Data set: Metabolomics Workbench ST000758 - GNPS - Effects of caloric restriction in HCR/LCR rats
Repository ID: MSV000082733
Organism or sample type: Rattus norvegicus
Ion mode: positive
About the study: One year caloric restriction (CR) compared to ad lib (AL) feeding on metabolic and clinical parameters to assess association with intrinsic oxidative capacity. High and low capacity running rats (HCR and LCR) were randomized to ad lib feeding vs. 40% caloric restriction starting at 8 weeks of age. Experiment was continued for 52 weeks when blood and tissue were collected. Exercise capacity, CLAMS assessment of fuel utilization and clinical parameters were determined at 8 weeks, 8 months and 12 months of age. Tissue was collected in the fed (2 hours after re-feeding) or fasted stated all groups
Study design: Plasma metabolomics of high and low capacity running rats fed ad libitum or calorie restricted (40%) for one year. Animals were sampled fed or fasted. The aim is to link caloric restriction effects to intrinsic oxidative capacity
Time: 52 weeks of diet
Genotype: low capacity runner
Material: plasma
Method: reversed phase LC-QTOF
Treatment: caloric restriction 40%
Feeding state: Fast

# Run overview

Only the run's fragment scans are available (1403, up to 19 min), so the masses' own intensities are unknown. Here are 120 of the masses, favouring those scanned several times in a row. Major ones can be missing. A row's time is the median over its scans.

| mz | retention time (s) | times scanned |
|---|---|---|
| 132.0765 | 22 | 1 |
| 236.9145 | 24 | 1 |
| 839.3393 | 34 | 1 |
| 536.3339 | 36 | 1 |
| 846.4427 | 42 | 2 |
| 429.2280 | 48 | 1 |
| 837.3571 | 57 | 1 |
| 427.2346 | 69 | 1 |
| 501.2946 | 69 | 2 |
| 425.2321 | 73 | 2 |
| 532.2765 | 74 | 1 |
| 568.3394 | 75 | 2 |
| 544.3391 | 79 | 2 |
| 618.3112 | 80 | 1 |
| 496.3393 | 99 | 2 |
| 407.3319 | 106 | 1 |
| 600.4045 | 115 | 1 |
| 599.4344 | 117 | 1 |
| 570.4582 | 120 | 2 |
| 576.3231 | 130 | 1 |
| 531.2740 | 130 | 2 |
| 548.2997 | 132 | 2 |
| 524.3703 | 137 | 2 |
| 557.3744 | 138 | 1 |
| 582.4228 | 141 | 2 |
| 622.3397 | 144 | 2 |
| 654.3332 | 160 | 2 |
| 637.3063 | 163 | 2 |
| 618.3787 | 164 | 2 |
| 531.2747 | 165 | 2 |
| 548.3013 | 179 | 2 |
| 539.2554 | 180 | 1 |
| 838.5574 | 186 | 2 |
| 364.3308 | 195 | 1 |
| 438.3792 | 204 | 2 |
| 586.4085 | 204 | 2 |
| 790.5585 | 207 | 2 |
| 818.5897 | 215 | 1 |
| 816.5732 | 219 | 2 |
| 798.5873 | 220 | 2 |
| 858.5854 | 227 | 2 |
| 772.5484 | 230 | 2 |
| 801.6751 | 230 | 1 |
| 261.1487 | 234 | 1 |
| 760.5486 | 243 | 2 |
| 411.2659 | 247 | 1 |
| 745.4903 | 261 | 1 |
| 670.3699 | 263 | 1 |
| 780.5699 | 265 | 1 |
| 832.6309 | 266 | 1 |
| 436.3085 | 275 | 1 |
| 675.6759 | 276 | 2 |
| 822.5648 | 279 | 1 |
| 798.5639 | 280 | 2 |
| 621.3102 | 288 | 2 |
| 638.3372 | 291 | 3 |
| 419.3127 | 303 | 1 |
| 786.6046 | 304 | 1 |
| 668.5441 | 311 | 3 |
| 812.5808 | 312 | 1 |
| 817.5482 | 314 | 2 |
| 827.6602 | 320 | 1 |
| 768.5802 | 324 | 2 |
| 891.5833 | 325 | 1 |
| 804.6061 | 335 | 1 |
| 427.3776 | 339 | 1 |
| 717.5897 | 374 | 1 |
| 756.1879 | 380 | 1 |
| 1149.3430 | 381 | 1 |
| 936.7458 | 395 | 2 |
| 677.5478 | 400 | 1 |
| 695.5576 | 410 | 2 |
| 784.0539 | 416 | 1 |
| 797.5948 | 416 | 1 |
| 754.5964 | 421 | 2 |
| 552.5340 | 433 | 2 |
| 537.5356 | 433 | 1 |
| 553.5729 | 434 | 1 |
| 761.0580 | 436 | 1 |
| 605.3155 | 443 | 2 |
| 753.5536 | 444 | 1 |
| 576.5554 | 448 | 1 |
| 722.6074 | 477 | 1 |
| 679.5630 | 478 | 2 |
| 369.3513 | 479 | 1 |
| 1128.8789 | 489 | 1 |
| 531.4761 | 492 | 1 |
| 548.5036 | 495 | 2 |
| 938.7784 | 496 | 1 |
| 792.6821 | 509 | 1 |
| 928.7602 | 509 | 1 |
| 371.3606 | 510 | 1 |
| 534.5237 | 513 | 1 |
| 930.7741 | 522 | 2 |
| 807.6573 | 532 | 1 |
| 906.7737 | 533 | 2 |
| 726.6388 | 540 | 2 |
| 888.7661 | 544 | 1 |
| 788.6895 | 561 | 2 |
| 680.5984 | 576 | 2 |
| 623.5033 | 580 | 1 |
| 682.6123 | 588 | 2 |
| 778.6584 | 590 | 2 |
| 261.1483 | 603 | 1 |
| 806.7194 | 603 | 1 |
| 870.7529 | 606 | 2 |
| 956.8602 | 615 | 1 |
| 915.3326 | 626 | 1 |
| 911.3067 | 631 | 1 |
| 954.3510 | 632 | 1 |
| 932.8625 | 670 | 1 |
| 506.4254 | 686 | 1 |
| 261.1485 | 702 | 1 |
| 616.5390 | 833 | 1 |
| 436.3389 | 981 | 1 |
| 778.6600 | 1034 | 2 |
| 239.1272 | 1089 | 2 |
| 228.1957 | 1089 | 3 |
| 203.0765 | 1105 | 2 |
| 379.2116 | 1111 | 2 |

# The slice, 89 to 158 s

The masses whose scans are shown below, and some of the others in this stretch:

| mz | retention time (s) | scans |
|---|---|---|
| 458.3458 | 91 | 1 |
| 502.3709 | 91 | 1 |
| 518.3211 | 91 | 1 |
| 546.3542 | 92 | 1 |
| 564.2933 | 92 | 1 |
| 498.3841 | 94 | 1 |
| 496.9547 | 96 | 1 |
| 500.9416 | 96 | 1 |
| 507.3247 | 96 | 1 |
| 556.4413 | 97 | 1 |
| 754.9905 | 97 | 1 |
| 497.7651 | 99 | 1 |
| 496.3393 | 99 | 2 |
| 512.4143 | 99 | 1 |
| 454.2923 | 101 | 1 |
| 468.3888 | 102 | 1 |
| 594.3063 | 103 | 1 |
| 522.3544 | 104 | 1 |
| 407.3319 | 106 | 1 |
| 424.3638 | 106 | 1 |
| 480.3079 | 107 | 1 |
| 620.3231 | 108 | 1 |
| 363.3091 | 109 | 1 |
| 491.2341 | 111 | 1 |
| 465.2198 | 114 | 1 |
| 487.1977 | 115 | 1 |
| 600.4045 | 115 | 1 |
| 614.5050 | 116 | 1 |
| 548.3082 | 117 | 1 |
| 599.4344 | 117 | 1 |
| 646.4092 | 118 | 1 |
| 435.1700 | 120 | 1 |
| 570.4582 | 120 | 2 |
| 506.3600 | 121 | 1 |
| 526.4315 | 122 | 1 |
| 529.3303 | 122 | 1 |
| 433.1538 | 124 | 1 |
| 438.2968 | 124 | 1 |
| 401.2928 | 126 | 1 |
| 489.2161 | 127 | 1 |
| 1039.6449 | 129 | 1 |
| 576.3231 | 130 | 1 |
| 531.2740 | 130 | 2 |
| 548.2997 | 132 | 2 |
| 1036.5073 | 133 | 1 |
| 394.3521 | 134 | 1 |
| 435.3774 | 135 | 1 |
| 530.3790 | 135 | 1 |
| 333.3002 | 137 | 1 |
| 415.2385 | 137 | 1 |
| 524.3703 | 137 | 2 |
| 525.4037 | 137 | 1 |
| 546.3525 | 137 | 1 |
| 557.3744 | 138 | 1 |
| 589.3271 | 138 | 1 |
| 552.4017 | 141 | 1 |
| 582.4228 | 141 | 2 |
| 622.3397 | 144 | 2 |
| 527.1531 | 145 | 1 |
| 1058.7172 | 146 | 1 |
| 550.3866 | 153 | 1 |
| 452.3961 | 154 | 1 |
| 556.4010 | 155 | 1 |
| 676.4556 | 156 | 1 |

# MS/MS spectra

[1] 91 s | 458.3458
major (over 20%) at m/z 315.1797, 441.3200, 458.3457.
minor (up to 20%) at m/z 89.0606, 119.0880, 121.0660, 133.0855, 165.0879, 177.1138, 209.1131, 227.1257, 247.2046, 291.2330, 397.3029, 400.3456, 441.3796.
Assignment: Likely formula C25H44O6 ([M+NH4]+, ion C25H48NO6+). Confidence 0.98. Likely class: Benzene and substituted derivatives.
Possible structures for C25H44O6 [M+NH4]+ (probability):
0.50 CCCCCCC(C)(C)c1ccc(OCCOCCOCCOCCOCCO)cc1
0.06 CCCCCCCCCc1ccc(OCCOCCOCCOCCOCCO)cc1
0.04 CCC(C)CCC(CC)c1ccc(OCCOCCOCCOCCOCCO)cc1
0.04 CCCCCC(C)(CC)c1ccc(OCCOCCOCCOCCOCCO)cc1
0.36 something else
Peaks:
m/z 458.3457 precursor
m/z 441.3200 C25H45O6+ (loss of NH3)
m/z 315.1797 C16H27O6+
m/z 121.0660 C8H9O+

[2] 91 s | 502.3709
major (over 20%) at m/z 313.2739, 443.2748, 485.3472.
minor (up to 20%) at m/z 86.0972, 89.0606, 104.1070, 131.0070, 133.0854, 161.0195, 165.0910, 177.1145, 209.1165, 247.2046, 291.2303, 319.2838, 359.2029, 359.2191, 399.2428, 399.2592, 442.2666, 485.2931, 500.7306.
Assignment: Tentative composition C27H52NO7+.

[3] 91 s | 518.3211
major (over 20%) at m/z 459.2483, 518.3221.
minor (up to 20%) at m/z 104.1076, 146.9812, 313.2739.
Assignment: A weak lead: LPC 16:0, C24H50NO7P, [M+Na]+. Confidence 0.63.
Peaks:
m/z 518.3221 precursor
m/z 459.2483 C21H41NaO7P+ (loss of C3H9N)
m/z 313.2739 C19H37O3+
m/z 146.9812 C2H5NaO4P+
m/z 104.1076 C5H14NO+

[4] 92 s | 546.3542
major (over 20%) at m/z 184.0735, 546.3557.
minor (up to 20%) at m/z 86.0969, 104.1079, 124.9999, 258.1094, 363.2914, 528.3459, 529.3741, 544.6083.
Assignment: Level 3: LPC 20:3 | C28H52NO7P | [M+H]+. The chain is known only by its carbons and double bonds.
Peaks:
m/z 546.3557 precursor
m/z 528.3459 C28H51NO6P+ (loss of H2O)
m/z 184.0735 C5H15NO4P+
m/z 124.9999 C2H6O4P+
m/z 104.1079 C5H14NO+

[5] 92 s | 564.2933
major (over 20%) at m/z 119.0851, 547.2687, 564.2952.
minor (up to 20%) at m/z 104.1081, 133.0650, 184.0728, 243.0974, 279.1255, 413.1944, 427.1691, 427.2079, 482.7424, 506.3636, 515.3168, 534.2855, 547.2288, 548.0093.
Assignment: Tentative composition C33H42NO7+. Confidence 0.57.
Peaks:
m/z 564.2952 precursor
m/z 547.2687 C33H39O7+ (loss of NH3)
m/z 534.2855 C32H40NO6+ (loss of CH2O)
m/z 413.1944 C24H29O6+
m/z 279.1255 C18H17NO2+•
m/z 133.0650 C9H9O+
m/z 119.0851 C9H11+

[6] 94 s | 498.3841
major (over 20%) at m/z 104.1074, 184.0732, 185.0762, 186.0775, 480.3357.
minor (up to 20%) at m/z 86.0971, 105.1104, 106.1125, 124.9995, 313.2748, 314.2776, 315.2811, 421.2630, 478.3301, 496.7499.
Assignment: Small ions: 104.1074 C5H14NO+, 86.0971 C5H12N+. Commonly read as 104.1074 (choline), though other structures fit. Formula: undetermined. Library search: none.

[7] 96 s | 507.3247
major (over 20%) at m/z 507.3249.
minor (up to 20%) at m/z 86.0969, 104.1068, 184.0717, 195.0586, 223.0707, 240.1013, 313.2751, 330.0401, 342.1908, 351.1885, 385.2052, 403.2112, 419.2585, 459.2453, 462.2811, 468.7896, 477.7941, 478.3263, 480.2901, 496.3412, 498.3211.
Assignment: Small ions: 104.1068 C5H14NO+, 86.0969 C5H12N+. Commonly read as 104.1068 (choline), though other structures fit. Formula: undetermined. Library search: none.

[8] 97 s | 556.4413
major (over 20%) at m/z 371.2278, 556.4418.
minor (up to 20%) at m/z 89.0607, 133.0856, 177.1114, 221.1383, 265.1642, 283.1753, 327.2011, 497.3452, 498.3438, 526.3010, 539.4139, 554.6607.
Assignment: [M+NH4]+ of C28H58O9; probably Octaethylene glycol monododecyl ether, CCCCCCCCCCCCOCCOCCOCCOCCOCCOCCOCCOCCO or a near isomer. Confidence 0.71. Likely class: Organooxygen compounds.
Peaks:
m/z 556.4418 precursor
m/z 539.4139 C28H59O9+ (loss of NH3)
m/z 371.2278 C16H35O9+
m/z 327.2011 C14H31O8+
m/z 221.1383 C10H21O5+
m/z 177.1114 C8H17O4+
m/z 133.0856 C6H13O3+
m/z 89.0607 C4H9O2+

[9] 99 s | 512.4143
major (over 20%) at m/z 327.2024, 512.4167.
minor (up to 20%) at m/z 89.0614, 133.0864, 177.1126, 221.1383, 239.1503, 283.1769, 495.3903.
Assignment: Likely formula C26H54O8 ([M+NH4]+, ion C26H58NO8+). Confidence 0.97. Likely class: Organooxygen compounds.
Possible structures for C26H54O8 [M+NH4]+ (probability):
0.18 Dodecylheptaglycol, CCCCCCCCCCCCOCCOCCOCCOCCOCCOCCOCCO
0.07 CCCCCCCCCCC(C)OCCOCCOCCOCCOCCOCCOCCO (in silico)
0.06 CCCCCCCC(CCCC)OCCOCCOCCOCCOCCOCCOCCO
0.69 something else
Peaks:
m/z 512.4167 precursor
m/z 495.3903 C26H55O8+ (loss of NH3)
m/z 327.2024 C14H31O8+
m/z 283.1769 C12H27O7+
m/z 177.1126 C8H17O4+
m/z 133.0864 C6H13O3+

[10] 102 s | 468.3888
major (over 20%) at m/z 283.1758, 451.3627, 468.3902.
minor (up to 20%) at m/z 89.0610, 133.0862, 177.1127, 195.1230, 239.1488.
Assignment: Likely formula C24H50O7 ([M+NH4]+, ion C24H54NO7+). Confidence 0.98. Likely class: Organooxygen compounds.
Possible structures for C24H50O7 [M+NH4]+ (probability):
0.45 Hexaethylene glycol monododecyl ether, CCCCCCCCCCCCOCCOCCOCCOCCOCCOCCO
0.04 CCCCCCCCCCC(C)OCCOCCOCCOCCOCCOCCO (in silico)
0.03 CCCCCCCC(CCCC)OCCOCCOCCOCCOCCOCCO
0.48 something else
Peaks:
m/z 468.3902 precursor
m/z 451.3627 C24H51O7+ (loss of NH3)
m/z 283.1758 C12H27O7+

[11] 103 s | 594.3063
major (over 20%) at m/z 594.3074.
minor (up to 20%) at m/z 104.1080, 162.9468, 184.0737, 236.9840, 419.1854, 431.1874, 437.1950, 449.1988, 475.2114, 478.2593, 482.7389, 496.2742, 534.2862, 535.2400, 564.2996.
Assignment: Losses from the precursor: C2H4O2 to 534.2862. Small ions: 104.1080 C5H14NO+. Commonly read as 104.1080 (choline), though other structures fit. Ranked ion formulas (unconfirmed): C29H49NNaO8S+ 0.40; C34H44NO8+ 0.30. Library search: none.

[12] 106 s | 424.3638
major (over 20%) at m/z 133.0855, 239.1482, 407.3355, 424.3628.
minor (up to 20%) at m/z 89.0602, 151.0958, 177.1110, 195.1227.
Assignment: [M+NH4]+ of C22H46O6; probably Laureth-5, CCCCCCCCCCCCOCCOCCOCCOCCOCCO or a near isomer. Confidence 0.78.
Peaks:
m/z 424.3628 precursor
m/z 407.3355 C22H47O6+ (loss of NH3)
m/z 239.1482 C10H23O6+

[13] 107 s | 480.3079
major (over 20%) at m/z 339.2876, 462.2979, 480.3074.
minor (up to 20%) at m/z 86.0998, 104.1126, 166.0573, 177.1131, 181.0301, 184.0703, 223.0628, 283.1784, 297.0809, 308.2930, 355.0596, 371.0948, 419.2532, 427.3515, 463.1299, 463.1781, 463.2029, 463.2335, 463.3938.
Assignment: Level 3: LPE 18:1 | C23H46NO7P | [M+H]+.
Peaks:
m/z 480.3074 precursor
m/z 462.2979 C23H45NO6P+ (loss of H2O)
m/z 283.1784 C15H25NO4+•

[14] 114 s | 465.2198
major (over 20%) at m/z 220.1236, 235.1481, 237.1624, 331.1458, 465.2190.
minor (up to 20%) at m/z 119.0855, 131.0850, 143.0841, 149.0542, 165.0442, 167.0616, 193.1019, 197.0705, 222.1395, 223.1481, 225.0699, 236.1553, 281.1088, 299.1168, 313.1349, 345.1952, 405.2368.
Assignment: Small ions: 119.0855 C9H11+. Ranked ion formulas (unconfirmed): C27H33N2O3S+ 0.44. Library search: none.

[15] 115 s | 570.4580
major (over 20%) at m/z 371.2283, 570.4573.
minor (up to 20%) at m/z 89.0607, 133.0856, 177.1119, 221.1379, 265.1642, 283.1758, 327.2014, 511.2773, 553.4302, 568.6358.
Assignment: Likely formula C29H60O9 ([M+NH4]+, ion C29H64NO9+). Confidence 0.96. Likely class: Organooxygen compounds.
Possible structures for C29H60O9 [M+NH4]+ (probability):
0.23 CCCCCCCCCCCC(C)OCCOCCOCCOCCOCCOCCOCCOCCO
0.06 CCCCCCCCCCCCCOCCOCCOCCOCCOCCOCCOCCOCCO
0.03 CCCCCCC(CCCCCC)OCCOCCOCCOCCOCCOCCOCCOCCO (in silico)
0.68 something else
Peaks:
m/z 570.4573 precursor
m/z 553.4302 C29H61O9+ (loss of NH3)
m/z 371.2283 C16H35O9+
m/z 327.2014 C14H31O8+
m/z 221.1379 C10H21O5+
m/z 177.1119 C8H17O4+
m/z 133.0856 C6H13O3+
m/z 89.0607 C4H9O2+

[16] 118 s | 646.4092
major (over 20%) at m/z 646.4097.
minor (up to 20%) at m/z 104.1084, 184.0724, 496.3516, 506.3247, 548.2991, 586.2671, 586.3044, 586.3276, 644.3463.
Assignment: Ranked ion formulas (unconfirmed): C40H56NO6+ 0.17. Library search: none.

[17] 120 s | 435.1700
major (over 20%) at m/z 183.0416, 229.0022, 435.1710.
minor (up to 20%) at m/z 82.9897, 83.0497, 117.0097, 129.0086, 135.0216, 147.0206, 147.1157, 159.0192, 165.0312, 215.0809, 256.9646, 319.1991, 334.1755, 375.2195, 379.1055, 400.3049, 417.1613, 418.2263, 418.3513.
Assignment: Likely formula C19H32O7P2 ([M+H]+, ion C19H33O7P2+). Confidence 0.93. Likely class: Benzene and substituted derivatives.
Possible structures for C19H32O7P2 [M+H]+ (probability):
0.20 CC(C)(C)c1ccc(OP2OCC(CO)(COP(O)O)CO2)c(C(C)(C)C)c1 (in silico)
0.80 something else
Peaks:
m/z 435.1710 precursor
m/z 417.1613 C19H31O6P2+ (loss of H2O)
m/z 379.1055 C15H25O7P2+ (loss of C4H8)
m/z 229.0022 C5H11O6P2+
m/z 165.0312 C5H10O4P+
m/z 147.0206 C5H8O3P+
m/z 135.0216 C4H8O3P+

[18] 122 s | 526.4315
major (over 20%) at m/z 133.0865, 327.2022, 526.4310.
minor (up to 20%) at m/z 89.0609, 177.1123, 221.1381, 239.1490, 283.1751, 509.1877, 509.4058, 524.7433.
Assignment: Likely formula C27H56O8 ([M+NH4]+, ion C27H60NO8+). Confidence 0.92. Likely class: Organooxygen compounds.
Peaks:
m/z 526.4310 precursor
m/z 509.4058 C27H57O8+ (loss of NH3)
m/z 327.2022 C14H31O8+
m/z 283.1751 C12H27O7+

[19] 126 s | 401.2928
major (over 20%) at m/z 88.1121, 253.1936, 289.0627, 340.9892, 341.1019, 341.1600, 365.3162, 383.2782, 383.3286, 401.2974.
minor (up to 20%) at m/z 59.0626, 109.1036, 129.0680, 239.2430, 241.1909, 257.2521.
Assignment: Losses from the precursor: HCl to 365.3162. Small ions: 88.1121 C5H14N+. Formula: undetermined. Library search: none.

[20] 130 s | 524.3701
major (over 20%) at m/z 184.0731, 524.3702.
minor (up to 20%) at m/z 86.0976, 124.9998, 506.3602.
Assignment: C26H54NO7P, seen as [M+H]+: LPC 18:0. The spectrum gives chain length, not branching or attachment site.
Peaks:
m/z 524.3702 precursor
m/z 506.3602 C26H53NO6P+ (loss of H2O)
m/z 184.0731 C5H15NO4P+

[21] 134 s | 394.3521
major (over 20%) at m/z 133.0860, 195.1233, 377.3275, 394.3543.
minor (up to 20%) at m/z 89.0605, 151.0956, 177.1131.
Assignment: Likely formula C21H44O5 ([M+NH4]+, ion C21H48NO5+). Confidence 0.95. Likely class: Organooxygen compounds.
Possible structures for C21H44O5 [M+NH4]+ (probability):
0.26 2-[2-[2-(2-tridecoxyethoxy)ethoxy]ethoxy]ethanol, CCCCCCCCCCCCCOCCOCCOCCOCCO
0.03 2-[2-[2-[2-(11-methyldodecoxy)ethoxy]ethoxy]ethoxy]ethanol, CC(C)CCCCCCCCCCOCCOCCOCCOCCO
0.71 something else
Peaks:
m/z 394.3543 precursor
m/z 377.3275 C21H45O5+ (loss of NH3)
m/z 195.1233 C8H19O5+

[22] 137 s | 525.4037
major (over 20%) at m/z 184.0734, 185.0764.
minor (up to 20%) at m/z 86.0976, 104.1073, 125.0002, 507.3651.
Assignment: Ranked ion formulas (unconfirmed): C26H58N2O6P+ 0.11. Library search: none.

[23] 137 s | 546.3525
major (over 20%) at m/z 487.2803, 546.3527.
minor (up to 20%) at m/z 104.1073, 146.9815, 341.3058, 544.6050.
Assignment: Appears at about the same time as scan 20, and together they fit one molecule, C26H54NO7P, as [M+H]+ there and [M+Na]+ here. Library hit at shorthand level: LPC 18:0 | C26H54NO7P | [M+Na]+. Class: lysophosphatidylcholine.
Peaks:
m/z 546.3527 precursor
m/z 487.2803 C23H45NaO7P+ (loss of C3H9N)
m/z 341.3058 C21H41O3+
m/z 146.9815 C2H5NaO4P+
m/z 104.1073 C5H14NO+

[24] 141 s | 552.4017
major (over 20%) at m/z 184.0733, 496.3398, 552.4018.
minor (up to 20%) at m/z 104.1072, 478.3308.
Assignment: Likely formula C28H58NO7P ([M+H]+, ion C28H59NO7P+). Confidence 0.84. Likely class: Glycerophospholipids.
Possible structures for C28H58NO7P [M+H]+ (probability):
0.12 CCCCCCCCCCCCCCCC(=O)OCC(COP(=O)([O-])OCC[N+](C)(C)C)OC(C)(C)C (in silico)
0.08 CC(C)CCCCCCCCCCCCCC(C)CC(=O)OCC(O)COP(=O)([O-])OCC[N+](C)(C)C
0.04 CCCCCCCCCCCCCCCCCCCC(=O)OCC(CO)OP(=O)([O-])OCC[N+](C)(C)C
0.76 something else
Peaks:
m/z 552.4018 precursor
m/z 496.3398 C24H51NO7P+ (loss of C4H8)
m/z 478.3308 C24H49NO6P+ (loss of C4H10O)
m/z 184.0733 C5H15NO4P+
m/z 104.1072 C5H14NO+

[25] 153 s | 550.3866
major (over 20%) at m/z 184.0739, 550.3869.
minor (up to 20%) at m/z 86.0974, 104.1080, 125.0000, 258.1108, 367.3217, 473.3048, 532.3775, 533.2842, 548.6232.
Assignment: LPC 20:1, C28H56NO7P, [M+H]+; lysophosphatidylcholine by its class-specific fragments.
Peaks:
m/z 550.3869 precursor
m/z 532.3775 C28H55NO6P+ (loss of H2O)
m/z 367.3217 C23H43O3+
m/z 184.0739 C5H15NO4P+
m/z 125.0000 C2H6O4P+
m/z 104.1080 C5H14NO+

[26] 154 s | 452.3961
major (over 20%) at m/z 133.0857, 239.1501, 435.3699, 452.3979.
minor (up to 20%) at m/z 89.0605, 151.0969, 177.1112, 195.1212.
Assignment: Likely formula C24H50O6 ([M+NH4]+, ion C24H54NO6+). Confidence 0.98.
Possible structures for C24H50O6 [M+NH4]+ (probability):
0.43 CCCCCCCCCCCCCCOCCOCCOCCOCCOCCO
0.05 CCCCCCCCCCCCC(C)OCCOCCOCCOCCOCCO (in silico)
0.52 something else
Peaks:
m/z 452.3979 precursor
m/z 435.3699 C24H51O6+ (loss of NH3)
m/z 239.1501 C10H23O6+

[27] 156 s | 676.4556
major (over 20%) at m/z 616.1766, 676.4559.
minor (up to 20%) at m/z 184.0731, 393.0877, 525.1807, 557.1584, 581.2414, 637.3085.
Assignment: Tentative composition C35H67NO9P+. This scan alone may not settle the call. Much of the strong signal is not assigned to this ion.

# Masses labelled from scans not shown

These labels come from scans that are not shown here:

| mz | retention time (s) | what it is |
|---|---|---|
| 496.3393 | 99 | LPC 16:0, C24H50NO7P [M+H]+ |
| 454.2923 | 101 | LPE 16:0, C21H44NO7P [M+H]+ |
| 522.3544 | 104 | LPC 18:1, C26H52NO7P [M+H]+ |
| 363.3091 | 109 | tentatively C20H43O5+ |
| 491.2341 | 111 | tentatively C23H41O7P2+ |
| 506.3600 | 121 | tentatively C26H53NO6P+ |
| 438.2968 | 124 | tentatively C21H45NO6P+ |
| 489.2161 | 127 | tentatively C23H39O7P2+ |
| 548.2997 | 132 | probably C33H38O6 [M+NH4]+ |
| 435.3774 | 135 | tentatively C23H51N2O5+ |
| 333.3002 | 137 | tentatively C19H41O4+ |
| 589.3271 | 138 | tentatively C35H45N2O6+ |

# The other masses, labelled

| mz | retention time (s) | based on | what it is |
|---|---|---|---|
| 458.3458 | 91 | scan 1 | probably C25H44O6 [M+NH4]+ |
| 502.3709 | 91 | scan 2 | tentatively C27H52NO7+ |
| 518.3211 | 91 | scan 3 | tentatively LPC 16:0, C24H50NO7P [M+Na]+ |
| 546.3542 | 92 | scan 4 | LPC 20:3, C28H52NO7P [M+H]+ |
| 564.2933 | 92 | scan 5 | tentatively C33H42NO7+ |
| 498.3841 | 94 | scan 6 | no label |
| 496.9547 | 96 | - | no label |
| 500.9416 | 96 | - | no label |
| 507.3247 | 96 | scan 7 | no label |
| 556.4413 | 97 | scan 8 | likely Octaethylene glycol monododecyl ether or an isomer, C28H58O9 [M+NH4]+, usually a lab contaminant |
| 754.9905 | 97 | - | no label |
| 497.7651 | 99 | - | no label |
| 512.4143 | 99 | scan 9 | probably C26H54O8 [M+NH4]+, in a PEG-type series, so probably a contaminant |
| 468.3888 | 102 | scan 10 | probably C24H50O7 [M+NH4]+, in a PEG-type series, so probably a contaminant |
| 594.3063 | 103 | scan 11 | no label |
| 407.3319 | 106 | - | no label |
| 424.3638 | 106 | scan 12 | likely Laureth-5 or an isomer, C22H46O6 [M+NH4]+, usually a lab contaminant |
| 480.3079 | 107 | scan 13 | LPE 18:1, C23H46NO7P [M+H]+ |
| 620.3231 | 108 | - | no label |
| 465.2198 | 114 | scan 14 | no label |
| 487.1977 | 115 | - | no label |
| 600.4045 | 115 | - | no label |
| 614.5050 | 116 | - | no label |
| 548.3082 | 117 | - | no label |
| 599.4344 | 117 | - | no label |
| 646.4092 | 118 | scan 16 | no label |
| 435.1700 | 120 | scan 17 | probably C19H32O7P2 [M+H]+ |
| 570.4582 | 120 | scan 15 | probably C29H60O9 [M+NH4]+ |
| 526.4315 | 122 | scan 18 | probably C27H56O8 [M+NH4]+ |
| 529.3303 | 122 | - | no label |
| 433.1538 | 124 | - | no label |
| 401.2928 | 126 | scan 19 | no label |
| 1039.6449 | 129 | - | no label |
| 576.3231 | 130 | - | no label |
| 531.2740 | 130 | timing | probably [M+H]+ of the molecule that gives 548.2997 (C33H38O6) |
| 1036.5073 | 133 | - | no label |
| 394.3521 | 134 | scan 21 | probably C21H44O5 [M+NH4]+ |
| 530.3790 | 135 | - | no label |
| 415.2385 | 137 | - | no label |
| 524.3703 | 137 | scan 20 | putatively LPC 18:0, C26H54NO7P [M+H]+ |
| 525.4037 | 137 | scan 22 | no label |
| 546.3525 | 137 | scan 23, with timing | probably [M+Na]+ of the molecule that gives 524.3703 (putatively LPC 18:0) |
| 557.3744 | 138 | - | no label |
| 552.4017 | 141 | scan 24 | probably C28H58NO7P [M+H]+ |
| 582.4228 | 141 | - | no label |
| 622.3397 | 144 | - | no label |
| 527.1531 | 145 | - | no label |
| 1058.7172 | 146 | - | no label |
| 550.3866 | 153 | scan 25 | LPC 20:1, C28H56NO7P [M+H]+ |
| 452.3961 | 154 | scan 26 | probably C24H50O6 [M+NH4]+ |
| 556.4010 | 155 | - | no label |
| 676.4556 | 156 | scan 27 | tentatively C35H67NO9P+ (the spectrum may be mixed) |

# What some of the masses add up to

- At 132 s, 2 masses probably come from one molecule, C33H38O6: 548.2997 [M+NH4]+ and 531.2740 [M+H]+.
- At 137 s, 2 masses probably come from one molecule, putatively LPC 18:0 (C26H54NO7P): 524.3703 [M+H]+ and 546.3525 [M+Na]+.